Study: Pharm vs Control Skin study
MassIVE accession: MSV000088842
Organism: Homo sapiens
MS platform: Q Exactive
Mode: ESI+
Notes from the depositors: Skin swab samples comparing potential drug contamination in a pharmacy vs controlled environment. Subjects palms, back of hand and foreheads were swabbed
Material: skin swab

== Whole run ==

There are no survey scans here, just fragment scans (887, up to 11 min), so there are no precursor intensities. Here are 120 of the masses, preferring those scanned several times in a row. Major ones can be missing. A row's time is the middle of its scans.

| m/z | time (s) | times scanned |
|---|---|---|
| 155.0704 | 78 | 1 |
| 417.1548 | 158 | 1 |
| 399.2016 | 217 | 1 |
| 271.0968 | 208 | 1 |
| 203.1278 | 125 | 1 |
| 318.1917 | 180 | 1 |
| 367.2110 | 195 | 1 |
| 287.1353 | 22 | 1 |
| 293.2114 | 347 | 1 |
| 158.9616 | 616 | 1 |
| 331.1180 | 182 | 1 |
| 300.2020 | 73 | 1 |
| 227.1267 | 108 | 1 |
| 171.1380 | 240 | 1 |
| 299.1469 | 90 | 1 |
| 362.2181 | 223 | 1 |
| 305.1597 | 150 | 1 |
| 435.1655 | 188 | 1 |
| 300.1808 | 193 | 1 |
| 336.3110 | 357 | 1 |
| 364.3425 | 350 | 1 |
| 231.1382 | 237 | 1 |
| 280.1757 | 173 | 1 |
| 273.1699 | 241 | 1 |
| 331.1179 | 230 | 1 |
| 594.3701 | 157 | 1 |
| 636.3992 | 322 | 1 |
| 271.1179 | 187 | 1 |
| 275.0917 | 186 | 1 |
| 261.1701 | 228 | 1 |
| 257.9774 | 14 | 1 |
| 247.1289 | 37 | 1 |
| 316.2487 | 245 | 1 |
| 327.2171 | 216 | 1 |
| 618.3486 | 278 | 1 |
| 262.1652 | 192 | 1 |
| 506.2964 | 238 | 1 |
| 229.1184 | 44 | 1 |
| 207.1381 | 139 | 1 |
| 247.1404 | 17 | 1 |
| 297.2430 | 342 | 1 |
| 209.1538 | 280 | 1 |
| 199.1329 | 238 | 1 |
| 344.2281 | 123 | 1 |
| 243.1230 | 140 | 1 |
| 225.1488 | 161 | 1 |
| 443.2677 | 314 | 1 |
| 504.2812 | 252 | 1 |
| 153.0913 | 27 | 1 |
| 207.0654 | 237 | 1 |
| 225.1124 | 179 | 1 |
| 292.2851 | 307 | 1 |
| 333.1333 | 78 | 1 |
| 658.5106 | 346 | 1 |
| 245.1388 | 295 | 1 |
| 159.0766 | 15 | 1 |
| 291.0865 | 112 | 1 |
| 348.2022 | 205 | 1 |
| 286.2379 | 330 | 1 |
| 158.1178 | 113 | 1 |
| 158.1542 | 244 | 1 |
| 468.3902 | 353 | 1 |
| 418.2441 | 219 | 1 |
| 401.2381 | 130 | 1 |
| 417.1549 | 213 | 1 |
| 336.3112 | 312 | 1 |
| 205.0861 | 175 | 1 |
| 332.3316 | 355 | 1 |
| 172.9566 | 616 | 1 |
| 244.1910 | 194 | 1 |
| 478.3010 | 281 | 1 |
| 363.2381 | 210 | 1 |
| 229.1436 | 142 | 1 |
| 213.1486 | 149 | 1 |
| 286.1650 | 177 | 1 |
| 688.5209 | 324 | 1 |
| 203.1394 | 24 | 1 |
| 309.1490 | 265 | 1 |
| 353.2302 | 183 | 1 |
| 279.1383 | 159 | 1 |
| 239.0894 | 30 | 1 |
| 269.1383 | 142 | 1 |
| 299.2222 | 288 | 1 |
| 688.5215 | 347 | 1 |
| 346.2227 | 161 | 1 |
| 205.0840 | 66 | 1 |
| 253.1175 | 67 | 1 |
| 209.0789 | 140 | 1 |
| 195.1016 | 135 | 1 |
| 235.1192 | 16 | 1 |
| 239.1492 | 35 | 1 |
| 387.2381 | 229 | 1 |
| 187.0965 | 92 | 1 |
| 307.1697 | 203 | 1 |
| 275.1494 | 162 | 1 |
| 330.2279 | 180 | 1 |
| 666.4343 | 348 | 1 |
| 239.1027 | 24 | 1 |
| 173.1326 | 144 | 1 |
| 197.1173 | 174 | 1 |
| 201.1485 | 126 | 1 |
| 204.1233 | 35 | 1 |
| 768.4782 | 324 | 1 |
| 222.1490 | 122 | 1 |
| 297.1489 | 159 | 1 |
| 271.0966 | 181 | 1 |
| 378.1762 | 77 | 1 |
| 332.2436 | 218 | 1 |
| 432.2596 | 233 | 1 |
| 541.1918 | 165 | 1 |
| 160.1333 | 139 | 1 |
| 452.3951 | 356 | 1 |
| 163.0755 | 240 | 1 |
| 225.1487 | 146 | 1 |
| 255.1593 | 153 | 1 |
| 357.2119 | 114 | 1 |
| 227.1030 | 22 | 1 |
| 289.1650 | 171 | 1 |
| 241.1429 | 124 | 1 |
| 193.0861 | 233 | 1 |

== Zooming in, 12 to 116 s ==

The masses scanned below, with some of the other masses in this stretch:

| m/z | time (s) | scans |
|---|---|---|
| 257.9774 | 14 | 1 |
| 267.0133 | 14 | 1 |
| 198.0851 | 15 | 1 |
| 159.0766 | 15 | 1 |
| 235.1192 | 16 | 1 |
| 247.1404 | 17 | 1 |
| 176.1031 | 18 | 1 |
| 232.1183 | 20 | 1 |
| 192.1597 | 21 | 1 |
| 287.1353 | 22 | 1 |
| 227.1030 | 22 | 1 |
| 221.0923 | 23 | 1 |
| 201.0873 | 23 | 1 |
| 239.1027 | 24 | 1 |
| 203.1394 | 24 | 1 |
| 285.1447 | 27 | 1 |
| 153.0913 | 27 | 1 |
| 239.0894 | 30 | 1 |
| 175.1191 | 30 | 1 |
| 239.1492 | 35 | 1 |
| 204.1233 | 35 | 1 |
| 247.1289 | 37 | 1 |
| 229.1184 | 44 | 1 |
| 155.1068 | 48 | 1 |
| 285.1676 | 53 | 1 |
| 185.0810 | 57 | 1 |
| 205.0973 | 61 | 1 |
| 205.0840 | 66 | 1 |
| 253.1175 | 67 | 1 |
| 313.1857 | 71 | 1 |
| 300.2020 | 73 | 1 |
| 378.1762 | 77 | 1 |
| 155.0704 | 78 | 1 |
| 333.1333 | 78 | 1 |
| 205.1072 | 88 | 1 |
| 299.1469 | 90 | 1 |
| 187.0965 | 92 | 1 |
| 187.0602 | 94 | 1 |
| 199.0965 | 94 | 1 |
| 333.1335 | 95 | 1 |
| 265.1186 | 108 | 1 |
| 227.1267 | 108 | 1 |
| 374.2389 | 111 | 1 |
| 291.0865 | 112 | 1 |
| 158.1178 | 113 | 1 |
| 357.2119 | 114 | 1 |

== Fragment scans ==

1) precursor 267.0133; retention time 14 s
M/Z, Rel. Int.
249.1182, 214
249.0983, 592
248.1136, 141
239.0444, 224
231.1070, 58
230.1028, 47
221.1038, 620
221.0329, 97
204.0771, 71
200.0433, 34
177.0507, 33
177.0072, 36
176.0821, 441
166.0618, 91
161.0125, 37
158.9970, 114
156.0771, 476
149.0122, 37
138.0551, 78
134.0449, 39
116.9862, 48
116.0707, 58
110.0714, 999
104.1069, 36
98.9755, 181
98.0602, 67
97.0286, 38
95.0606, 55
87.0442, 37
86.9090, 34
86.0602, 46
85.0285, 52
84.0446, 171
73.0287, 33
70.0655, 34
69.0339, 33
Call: No formula scored well. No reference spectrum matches.

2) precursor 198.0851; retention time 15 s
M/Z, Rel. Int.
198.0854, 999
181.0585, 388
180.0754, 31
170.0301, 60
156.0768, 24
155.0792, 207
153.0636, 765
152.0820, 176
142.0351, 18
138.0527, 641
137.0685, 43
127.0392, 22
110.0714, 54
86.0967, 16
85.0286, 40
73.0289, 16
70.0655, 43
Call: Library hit: Citrulline; C6H13N3O3; [M+Na]+; NC(=O)NCCCC(N)C(=O)O.
Fragment ions: 137.0685 = C5H10N2NaO+ | 138.0527 = C5H9NNaO2+ | 153.0636 = C5H10N2NaO2+ | 155.0792 = C5H12N2NaO2+ | 180.0754 = C6H11N3NaO2+ | 181.0585 = C6H10N2NaO3+ | 198.0854 = C6H13N3NaO3+ precursor

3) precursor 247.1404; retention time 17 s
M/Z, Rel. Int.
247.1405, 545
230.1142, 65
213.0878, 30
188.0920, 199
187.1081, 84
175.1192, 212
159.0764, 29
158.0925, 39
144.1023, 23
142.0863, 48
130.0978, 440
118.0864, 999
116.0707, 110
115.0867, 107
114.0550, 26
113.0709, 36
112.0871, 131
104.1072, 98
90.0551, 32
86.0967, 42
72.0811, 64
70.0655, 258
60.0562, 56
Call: Ion C9H19N4O4+, likely [M+H]+ of C9H18N4O4; structure open. Likely class: Carboxylic acids and derivatives.
Fragment ions: 70.0655 = C4H8N+ | 72.0811 = C4H10N+ | 86.0967 = C5H12N+ | 104.1072 = C5H14NO+ | 112.0871 = C5H10N3+ | 115.0867 = C5H11N2O+ | 116.0707 = C5H10NO2+ | 118.0864 = C5H12NO2+ | 130.0978 = C5H12N3O+ | 142.0863 = C7H12NO2+ | 175.1192 = C6H15N4O2+ | 187.1081 = C8H15N2O3+ | 188.0920 = C8H14NO4+ | 230.1142 = C9H16N3O4+ | 247.1405 = C9H19N4O4+ precursor
Candidates for C9H18N4O4 [M+H]+, with the chance of each: CC(O)C(=O)NC(CCCNC(=N)N)C(=O)O (in silico): 0.13 | other: 0.87

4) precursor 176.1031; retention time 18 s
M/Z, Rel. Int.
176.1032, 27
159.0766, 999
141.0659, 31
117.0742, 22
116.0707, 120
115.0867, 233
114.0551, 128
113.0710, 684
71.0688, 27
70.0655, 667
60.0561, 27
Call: Elutes with scan 2, and together they fit one molecule, C6H13N3O3, as [M+Na]+ there and [M+H]+ here. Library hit: Citrulline; C6H13N3O3; [M+H]+; C(N)(CCCNC(N)=O)C(=O)O.
Fragment ions: 70.0655 = C4H8N+ | 113.0710 = C5H9N2O+ | 114.0551 = C5H8NO2+ | 115.0867 = C5H11N2O+ | 116.0707 = C5H10NO2+ from *CCCC(N)C(=O)O | 141.0659 = C6H9N2O2+ | 159.0766 = C6H11N2O3+ | 176.1032 = C6H14N3O3+ precursor

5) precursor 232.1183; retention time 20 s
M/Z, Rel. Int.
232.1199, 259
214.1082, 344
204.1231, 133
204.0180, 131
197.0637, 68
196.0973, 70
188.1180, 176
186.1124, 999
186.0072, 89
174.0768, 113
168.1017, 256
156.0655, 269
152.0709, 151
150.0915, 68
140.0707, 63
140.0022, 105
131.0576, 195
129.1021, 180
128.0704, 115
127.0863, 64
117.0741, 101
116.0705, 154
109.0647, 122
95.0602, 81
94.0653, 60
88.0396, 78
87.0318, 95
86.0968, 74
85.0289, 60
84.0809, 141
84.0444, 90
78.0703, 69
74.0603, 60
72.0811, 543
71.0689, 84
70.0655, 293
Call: Ion C10H18NO5+, likely [M+H]+ of C10H17NO5; structure open. Likely class: Carboxylic acids and derivatives.
Fragment ions: 70.0655 = C4H8N+ | 72.0811 = C4H10N+ | 74.0603 = C3H8NO+ | 84.0444 = C4H6NO+ | 84.0809 = C5H10N+ | 85.0289 = C4H5O2+ | 86.0968 = C5H12N+ | 88.0396 = C3H6NO2+ | 94.0653 = C6H8N+ | 109.0647 = C7H9O+ | 116.0705 = C5H10NO2+ | 128.0704 = C6H10NO2+ | 140.0707 = C7H10NO2+ | 150.0915 = C9H12NO+ | 152.0709 = C8H10NO2+ | 156.0655 = C7H10NO3+ | 168.1017 = C9H14NO2+ | 174.0768 = C7H12NO4+ | 186.1124 = C9H16NO3+ | 196.0973 = C10H14NO3+ | 204.1231 = C9H18NO4+ | 214.1082 = C10H16NO4+ | 232.1199 = C10H18NO5+ precursor

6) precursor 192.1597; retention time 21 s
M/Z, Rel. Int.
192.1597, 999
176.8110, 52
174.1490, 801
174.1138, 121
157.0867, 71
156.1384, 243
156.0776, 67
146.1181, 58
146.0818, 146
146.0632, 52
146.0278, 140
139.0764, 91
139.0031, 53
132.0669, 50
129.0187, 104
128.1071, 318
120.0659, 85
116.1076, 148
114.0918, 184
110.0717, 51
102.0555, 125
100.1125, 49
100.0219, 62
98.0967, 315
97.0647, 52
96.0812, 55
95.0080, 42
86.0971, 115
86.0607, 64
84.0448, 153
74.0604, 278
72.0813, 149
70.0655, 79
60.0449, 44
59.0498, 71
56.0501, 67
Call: Ion C9H22NO3+, likely [M+H]+ of C9H21NO3; structure open.
Fragment ions: 56.0501 = C3H6N+ | 59.0498 = C3H7O+ | 60.0449 = C2H6NO+ | 70.0655 = C4H8N+ | 72.0813 = C4H10N+ | 74.0604 = C3H8NO+ | 84.0448 = C4H6NO+ | 86.0607 = C4H8NO+ | 86.0971 = C5H12N+ | 96.0812 = C6H10N+ | 97.0647 = C6H9O+ | 98.0967 = C6H12N+ | 100.1125 = C6H14N+ | 102.0555 = C4H8NO2+ | 114.0918 = C6H12NO+ | 116.1076 = C6H14NO+ | 120.0659 = C4H10NO3+ | 128.1071 = C7H14NO+ | 146.1181 = C7H16NO2+ | 156.1384 = C9H18NO+ | 174.1490 = C9H20NO2+ | 192.1597 = C9H22NO3+ precursor
Candidates for C9H21NO3 [M+H]+, with the chance of each: Triisopropanolamine, CC(O)CN(CC(C)O)CC(C)O: 0.25 | other: 0.75

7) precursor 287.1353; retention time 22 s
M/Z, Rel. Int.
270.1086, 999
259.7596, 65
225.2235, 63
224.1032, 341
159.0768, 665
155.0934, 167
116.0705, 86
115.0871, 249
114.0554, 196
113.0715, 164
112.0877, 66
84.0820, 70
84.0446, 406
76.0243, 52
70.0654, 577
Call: Ion C11H19N4O5+, likely [M+H]+ of C11H18N4O5; structure open.
Fragment ions: 70.0654 = C4H8N+ | 84.0446 = C4H6NO+ | 112.0877 = C5H10N3+ | 113.0715 = C5H9N2O+ | 114.0554 = C5H8NO2+ | 115.0871 = C5H11N2O+ | 116.0705 = C5H10NO2+ | 155.0934 = C6H11N4O+ | 159.0768 = C6H11N2O3+ | 224.1032 = C10H14N3O3+ | 270.1086 = C11H16N3O5+
Candidates for C11H18N4O5 [M+H]+, with the chance of each: NC(=O)NCCCC(NC(=O)C1CCC(=O)N1)C(=O)O (in silico): 0.17 | other: 0.83

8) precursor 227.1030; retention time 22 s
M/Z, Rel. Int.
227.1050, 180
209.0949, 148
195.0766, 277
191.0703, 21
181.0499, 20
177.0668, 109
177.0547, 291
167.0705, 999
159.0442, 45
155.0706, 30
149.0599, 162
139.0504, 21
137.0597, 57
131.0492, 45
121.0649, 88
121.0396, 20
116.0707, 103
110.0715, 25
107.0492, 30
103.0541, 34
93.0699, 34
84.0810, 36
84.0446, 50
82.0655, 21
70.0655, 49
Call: Ion C10H15N2O4+, likely [M+H]+ of C10H14N2O4; structure open.
Fragment ions: 70.0655 = C4H8N+ | 84.0446 = C4H6NO+ | 116.0707 = C5H10NO2+ | 121.0649 = C8H9O+ | 131.0492 = C9H7O+ | 137.0597 = C8H9O2+ | 149.0599 = C9H9O2+ | 167.0705 = C9H11O3+ | 177.0668 = C9H9N2O2+ | 195.0766 = C9H11N2O3+ | 227.1050 = C10H15N2O4+ precursor

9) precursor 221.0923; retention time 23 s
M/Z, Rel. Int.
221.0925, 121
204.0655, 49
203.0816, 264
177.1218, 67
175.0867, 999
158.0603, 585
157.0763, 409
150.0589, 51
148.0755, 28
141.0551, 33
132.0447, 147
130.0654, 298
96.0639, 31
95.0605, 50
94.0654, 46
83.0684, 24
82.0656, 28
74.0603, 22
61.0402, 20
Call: The ion is C11H13N2O3+.
Fragment ions: 94.0654 = C6H8N+ | 95.0605 = C5H7N2+ | 130.0654 = C9H8N+ | 132.0447 = C8H6NO+ | 157.0763 = C10H9N2+ | 158.0603 = C10H8NO+ | 175.0867 = C10H11N2O+ | 203.0816 = C11H11N2O2+ | 204.0655 = C11H10NO3+ | 221.0925 = C11H13N2O3+ precursor

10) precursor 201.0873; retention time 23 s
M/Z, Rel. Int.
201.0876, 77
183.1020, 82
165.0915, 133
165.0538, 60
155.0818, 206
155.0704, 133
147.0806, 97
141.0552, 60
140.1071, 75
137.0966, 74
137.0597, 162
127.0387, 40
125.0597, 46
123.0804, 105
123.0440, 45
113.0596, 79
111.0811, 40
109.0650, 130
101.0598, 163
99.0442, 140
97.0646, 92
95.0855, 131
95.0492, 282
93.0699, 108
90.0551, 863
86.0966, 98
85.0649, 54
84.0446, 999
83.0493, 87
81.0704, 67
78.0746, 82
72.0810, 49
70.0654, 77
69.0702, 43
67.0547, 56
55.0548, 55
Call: The ion is C8H13N2O4+.
Fragment ions: 55.0548 = C4H7+ | 67.0547 = C5H7+ | 69.0702 = C5H9+ | 70.0654 = C4H8N+ | 72.0810 = C4H10N+ | 81.0704 = C6H9+ | 83.0493 = C5H7O+ | 84.0446 = C4H6NO+ | 85.0649 = C5H9O+ | 86.0966 = C5H12N+ | 90.0551 = C3H8NO2+ | 93.0699 = C7H9+ | 95.0492 = C6H7O+ | 95.0855 = C7H11+ | 97.0646 = C6H9O+ | 99.0442 = C5H7O2+ | 101.0598 = C5H9O2+ | 109.0650 = C7H9O+ | 111.0811 = C7H11O+ | 113.0596 = C6H9O2+ | 123.0440 = C7H7O2+ | 125.0597 = C7H9O2+ | 127.0387 = C6H7O3+ | 141.0552 = C7H9O3+ | 155.0818 = C7H11N2O2+ | 201.0876 = C8H13N2O4+ precursor

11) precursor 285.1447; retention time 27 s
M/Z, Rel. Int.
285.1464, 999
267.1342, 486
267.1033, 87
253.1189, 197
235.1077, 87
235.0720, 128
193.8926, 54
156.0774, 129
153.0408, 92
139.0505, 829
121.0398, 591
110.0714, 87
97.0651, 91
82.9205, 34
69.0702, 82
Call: The ion is C13H21N2O5+.
Fragment ions: 69.0702 = C5H9+ | 97.0651 = C6H9O+ | 121.0398 = C6H5N2O+ | 139.0505 = C6H7N2O2+ | 235.1077 = C12H15N2O3+ | 253.1189 = C12H17N2O4+ | 267.1342 = C13H19N2O4+ | 285.1464 = C13H21N2O5+ precursor

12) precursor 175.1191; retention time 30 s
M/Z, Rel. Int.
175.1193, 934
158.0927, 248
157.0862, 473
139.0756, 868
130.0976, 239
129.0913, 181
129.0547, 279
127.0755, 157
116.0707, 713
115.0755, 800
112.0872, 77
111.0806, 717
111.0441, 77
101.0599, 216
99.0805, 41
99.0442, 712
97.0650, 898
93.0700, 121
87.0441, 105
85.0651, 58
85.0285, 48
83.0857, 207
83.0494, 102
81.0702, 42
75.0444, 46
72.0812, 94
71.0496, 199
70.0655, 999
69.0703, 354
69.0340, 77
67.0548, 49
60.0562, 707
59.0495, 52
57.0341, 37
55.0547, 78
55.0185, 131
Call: Ion C6H15N4O2+, likely [M+H]+ of C6H14N4O2; structure open.
Fragment ions: 55.0185 = C3H3O+ | 55.0547 = C4H7+ | 59.0495 = C3H7O+ | 69.0340 = C4H5O+ | 70.0655 = C4H8N+ | 71.0496 = C4H7O+ | 72.0812 = C4H10N+ | 75.0444 = C3H7O2+ | 85.0285 = C4H5O2+ | 87.0441 = C4H7O2+ | 112.0872 = C5H10N3+ | 116.0707 = C5H10NO2+ | 130.0976 = C5H12N3O+ | 158.0927 = C6H12N3O2+ | 175.1193 = C6H15N4O2+ precursor
Candidates for C6H14N4O2 [M+H]+, with the chance of each: Arginine, NC(N)=NCCCC(N)C(=O)O: 0.31 | other: 0.69

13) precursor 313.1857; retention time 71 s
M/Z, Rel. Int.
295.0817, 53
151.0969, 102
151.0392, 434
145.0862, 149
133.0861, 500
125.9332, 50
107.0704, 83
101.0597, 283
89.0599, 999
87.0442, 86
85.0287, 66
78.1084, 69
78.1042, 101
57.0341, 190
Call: Ion C13H29O8+, likely [M+H]+ of C13H28O8; structure open.
Fragment ions: 57.0341 = C3H5O+ | 85.0287 = C4H5O2+ | 87.0442 = C4H7O2+ | 89.0599 = C4H9O2+ | 101.0597 = C5H9O2+ | 107.0704 = C4H11O3+ | 133.0861 = C6H13O3+ | 145.0862 = C7H13O3+ | 151.0392 = C8H7O3+ | 151.0969 = C6H15O4+
Candidates for C13H28O8 [M+H]+, with the chance of each: OCCOCCOCCOCC(O)COCCOCCO (in silico): 0.13 | OCCOCCOCCOCC(CO)OCCOCCO: 0.08 | OCCOCCOCC(COCCO)OCCOCCO: 0.04 | pentaerythritol ethoxylate (3/4 EO/OH), OCCOCC(COCCO)(COCCO)COCCO: 0.03 | other: 0.72

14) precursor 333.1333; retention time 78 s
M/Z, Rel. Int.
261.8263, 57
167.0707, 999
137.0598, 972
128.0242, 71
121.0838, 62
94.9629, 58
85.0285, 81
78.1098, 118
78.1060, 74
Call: The ion is C18H21O6+.
Fragment ions: 85.0285 = C4H5O2+ | 137.0598 = C8H9O2+ | 167.0707 = C9H11O3+

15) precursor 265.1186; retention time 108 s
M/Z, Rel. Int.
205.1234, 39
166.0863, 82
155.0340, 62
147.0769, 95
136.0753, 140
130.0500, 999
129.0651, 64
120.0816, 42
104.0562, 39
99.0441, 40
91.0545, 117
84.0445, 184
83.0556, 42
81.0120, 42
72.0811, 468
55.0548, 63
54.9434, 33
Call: Tentative: Phenylacetylglutamine (C13H16N2O4, [M+H]+), N=C(O)CCC(N=C(O)Cc1ccccc1)C(=O)O, or a close isomer.
Fragment ions: 84.0445 = C4H6NO+ | 91.0545 = C7H7+ | 129.0651 = C5H9N2O2+ | 130.0500 = C5H8NO3+ | 136.0753 = C8H10NO+ | 147.0769 = C5H11N2O3+

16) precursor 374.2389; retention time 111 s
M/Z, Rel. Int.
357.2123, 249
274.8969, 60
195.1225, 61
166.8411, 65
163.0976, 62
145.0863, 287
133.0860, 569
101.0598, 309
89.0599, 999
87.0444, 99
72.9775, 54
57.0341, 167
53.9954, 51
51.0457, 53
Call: Tentatively 1,3-bis[2-[2-(2-hydroxyethoxy)ethoxy]ethoxy]propan-2-ol, OCCOCCOCCOCC(O)COCCOCCOCCO or a related isomer (C15H32O9, [M+NH4]+).
Fragment ions: 57.0341 = C3H5O+ | 87.0444 = C4H7O2+ | 89.0599 = C4H9O2+ | 101.0598 = C5H9O2+ | 133.0860 = C6H13O3+ | 145.0863 = C7H13O3+ | 163.0976 = C7H15O4+ | 195.1225 = C8H19O5+ | 357.2123 = C15H33O9+
Candidates for C15H32O9 [M+NH4]+, with the chance of each: 1,3-bis[2-[2-(2-hydroxyethoxy)ethoxy]ethoxy]propan-2-ol, OCCOCCOCCOCC(O)COCCOCCOCCO: 0.32 | OCCOCCOCC(COCCOCCO)OCCOCCO: 0.07 | OCCOCCOCCOCCOCCOCCOCC(O)CO: 0.04 | other: 0.57

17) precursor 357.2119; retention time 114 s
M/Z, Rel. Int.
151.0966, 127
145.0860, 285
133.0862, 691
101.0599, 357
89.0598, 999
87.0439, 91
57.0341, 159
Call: Comes out with scan 16, and together they fit one molecule, C15H32O9, as [M+NH4]+ there and [M+H]+ here. So this ion is probably C15H33O9+.
Fragment ions: 57.0341 = C3H5O+ | 87.0439 = C4H7O2+ | 89.0598 = C4H9O2+ | 101.0599 = C5H9O2+ | 133.0862 = C6H13O3+ | 145.0860 = C7H13O3+ | 151.0966 = C6H15O4+
Candidates for C15H32O9 [M+H]+, with the chance of each: 1,3-bis[2-[2-(2-hydroxyethoxy)ethoxy]ethoxy]propan-2-ol, OCCOCCOCCOCC(O)COCCOCCOCCO: 0.16 | other: 0.84

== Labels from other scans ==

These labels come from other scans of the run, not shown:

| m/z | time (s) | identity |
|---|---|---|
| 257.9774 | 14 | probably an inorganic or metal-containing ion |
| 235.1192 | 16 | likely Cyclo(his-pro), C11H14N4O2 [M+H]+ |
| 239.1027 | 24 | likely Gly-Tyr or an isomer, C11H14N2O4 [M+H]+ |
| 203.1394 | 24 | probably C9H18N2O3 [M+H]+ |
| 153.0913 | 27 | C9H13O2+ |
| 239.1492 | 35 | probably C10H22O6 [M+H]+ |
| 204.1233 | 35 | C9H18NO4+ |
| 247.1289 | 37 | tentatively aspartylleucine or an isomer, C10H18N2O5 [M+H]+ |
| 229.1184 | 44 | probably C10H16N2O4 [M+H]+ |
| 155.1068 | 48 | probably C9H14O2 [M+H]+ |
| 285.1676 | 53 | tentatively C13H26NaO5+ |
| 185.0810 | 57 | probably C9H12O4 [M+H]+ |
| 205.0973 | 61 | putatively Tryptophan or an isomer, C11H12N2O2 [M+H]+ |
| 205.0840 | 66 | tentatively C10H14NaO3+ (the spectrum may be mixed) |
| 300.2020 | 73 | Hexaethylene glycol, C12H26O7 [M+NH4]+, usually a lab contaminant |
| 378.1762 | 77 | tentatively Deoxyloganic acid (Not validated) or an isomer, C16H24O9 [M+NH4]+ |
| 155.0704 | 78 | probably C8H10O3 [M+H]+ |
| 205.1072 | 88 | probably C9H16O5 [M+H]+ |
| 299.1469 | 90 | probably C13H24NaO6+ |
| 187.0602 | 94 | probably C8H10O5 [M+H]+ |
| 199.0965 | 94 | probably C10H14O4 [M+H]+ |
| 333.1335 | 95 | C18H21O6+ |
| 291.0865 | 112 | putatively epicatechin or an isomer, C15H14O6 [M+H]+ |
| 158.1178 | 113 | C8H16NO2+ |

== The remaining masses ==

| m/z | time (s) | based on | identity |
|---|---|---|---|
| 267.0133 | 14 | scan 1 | not assigned |
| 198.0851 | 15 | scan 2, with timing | probably [M+Na]+ of the molecule that gives 176.1031 (putatively Citrulline) |
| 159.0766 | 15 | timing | probably [M+H-NH3]+ of the molecule that gives 176.1031 (putatively Citrulline) |
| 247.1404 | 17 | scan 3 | probably C9H18N4O4 [M+H]+ |
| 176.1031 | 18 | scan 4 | putatively Citrulline, C6H13N3O3 [M+H]+ |
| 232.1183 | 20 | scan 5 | probably C10H17NO5 [M+H]+ |
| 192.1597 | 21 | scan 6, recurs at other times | probably C9H21NO3 [M+H]+ (perhaps background, or a peak's tail) |
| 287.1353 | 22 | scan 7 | probably C11H18N4O5 [M+H]+ |
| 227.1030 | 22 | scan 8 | probably C10H14N2O4 [M+H]+ |
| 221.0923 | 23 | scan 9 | C11H13N2O3+ |
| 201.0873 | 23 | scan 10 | C8H13N2O4+ |
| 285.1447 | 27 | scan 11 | C13H21N2O5+ |
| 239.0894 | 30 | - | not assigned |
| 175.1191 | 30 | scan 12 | probably C6H14N4O2 [M+H]+ |
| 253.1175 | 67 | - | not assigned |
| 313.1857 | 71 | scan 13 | probably C13H28O8 [M+H]+ |
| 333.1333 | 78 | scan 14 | C18H21O6+ |
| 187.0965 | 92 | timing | probably [M+H-H2O]+ of the molecule that gives 205.1072 (C9H16O5) |
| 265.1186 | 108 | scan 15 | tentatively Phenylacetylglutamine or an isomer, C13H16N2O4 [M+H]+ |
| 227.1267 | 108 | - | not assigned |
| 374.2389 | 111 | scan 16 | tentatively 1,3-bis[2-[2-(2-hydroxyethoxy)ethoxy]ethoxy]propan-2-ol or an isomer, C15H32O9 [M+NH4]+, usually a lab contaminant |
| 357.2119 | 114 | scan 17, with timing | probably [M+H]+ of the molecule that gives 374.2389 (C15H32O9), usually a lab contaminant |

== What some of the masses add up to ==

- At 18 s, 3 masses probably come from one molecule, putatively Citrulline (C6H13N3O3): 176.1031 [M+H]+, 198.0851 [M+Na]+ and 159.0766 [M+H-NH3]+.
- At 88 s, 2 masses probably come from one molecule, C9H16O5: 205.1072 [M+H]+ and 187.0965 [M+H-H2O]+.
- At 111 s, 2 masses probably come from one molecule, tentatively 1,3-bis[2-[2-(2-hydroxyethoxy)ethoxy]ethoxy]propan-2-ol or an isomer (C15H32O9), usually a lab contaminant: 374.2389 [M+NH4]+ and 357.2119 [M+H]+.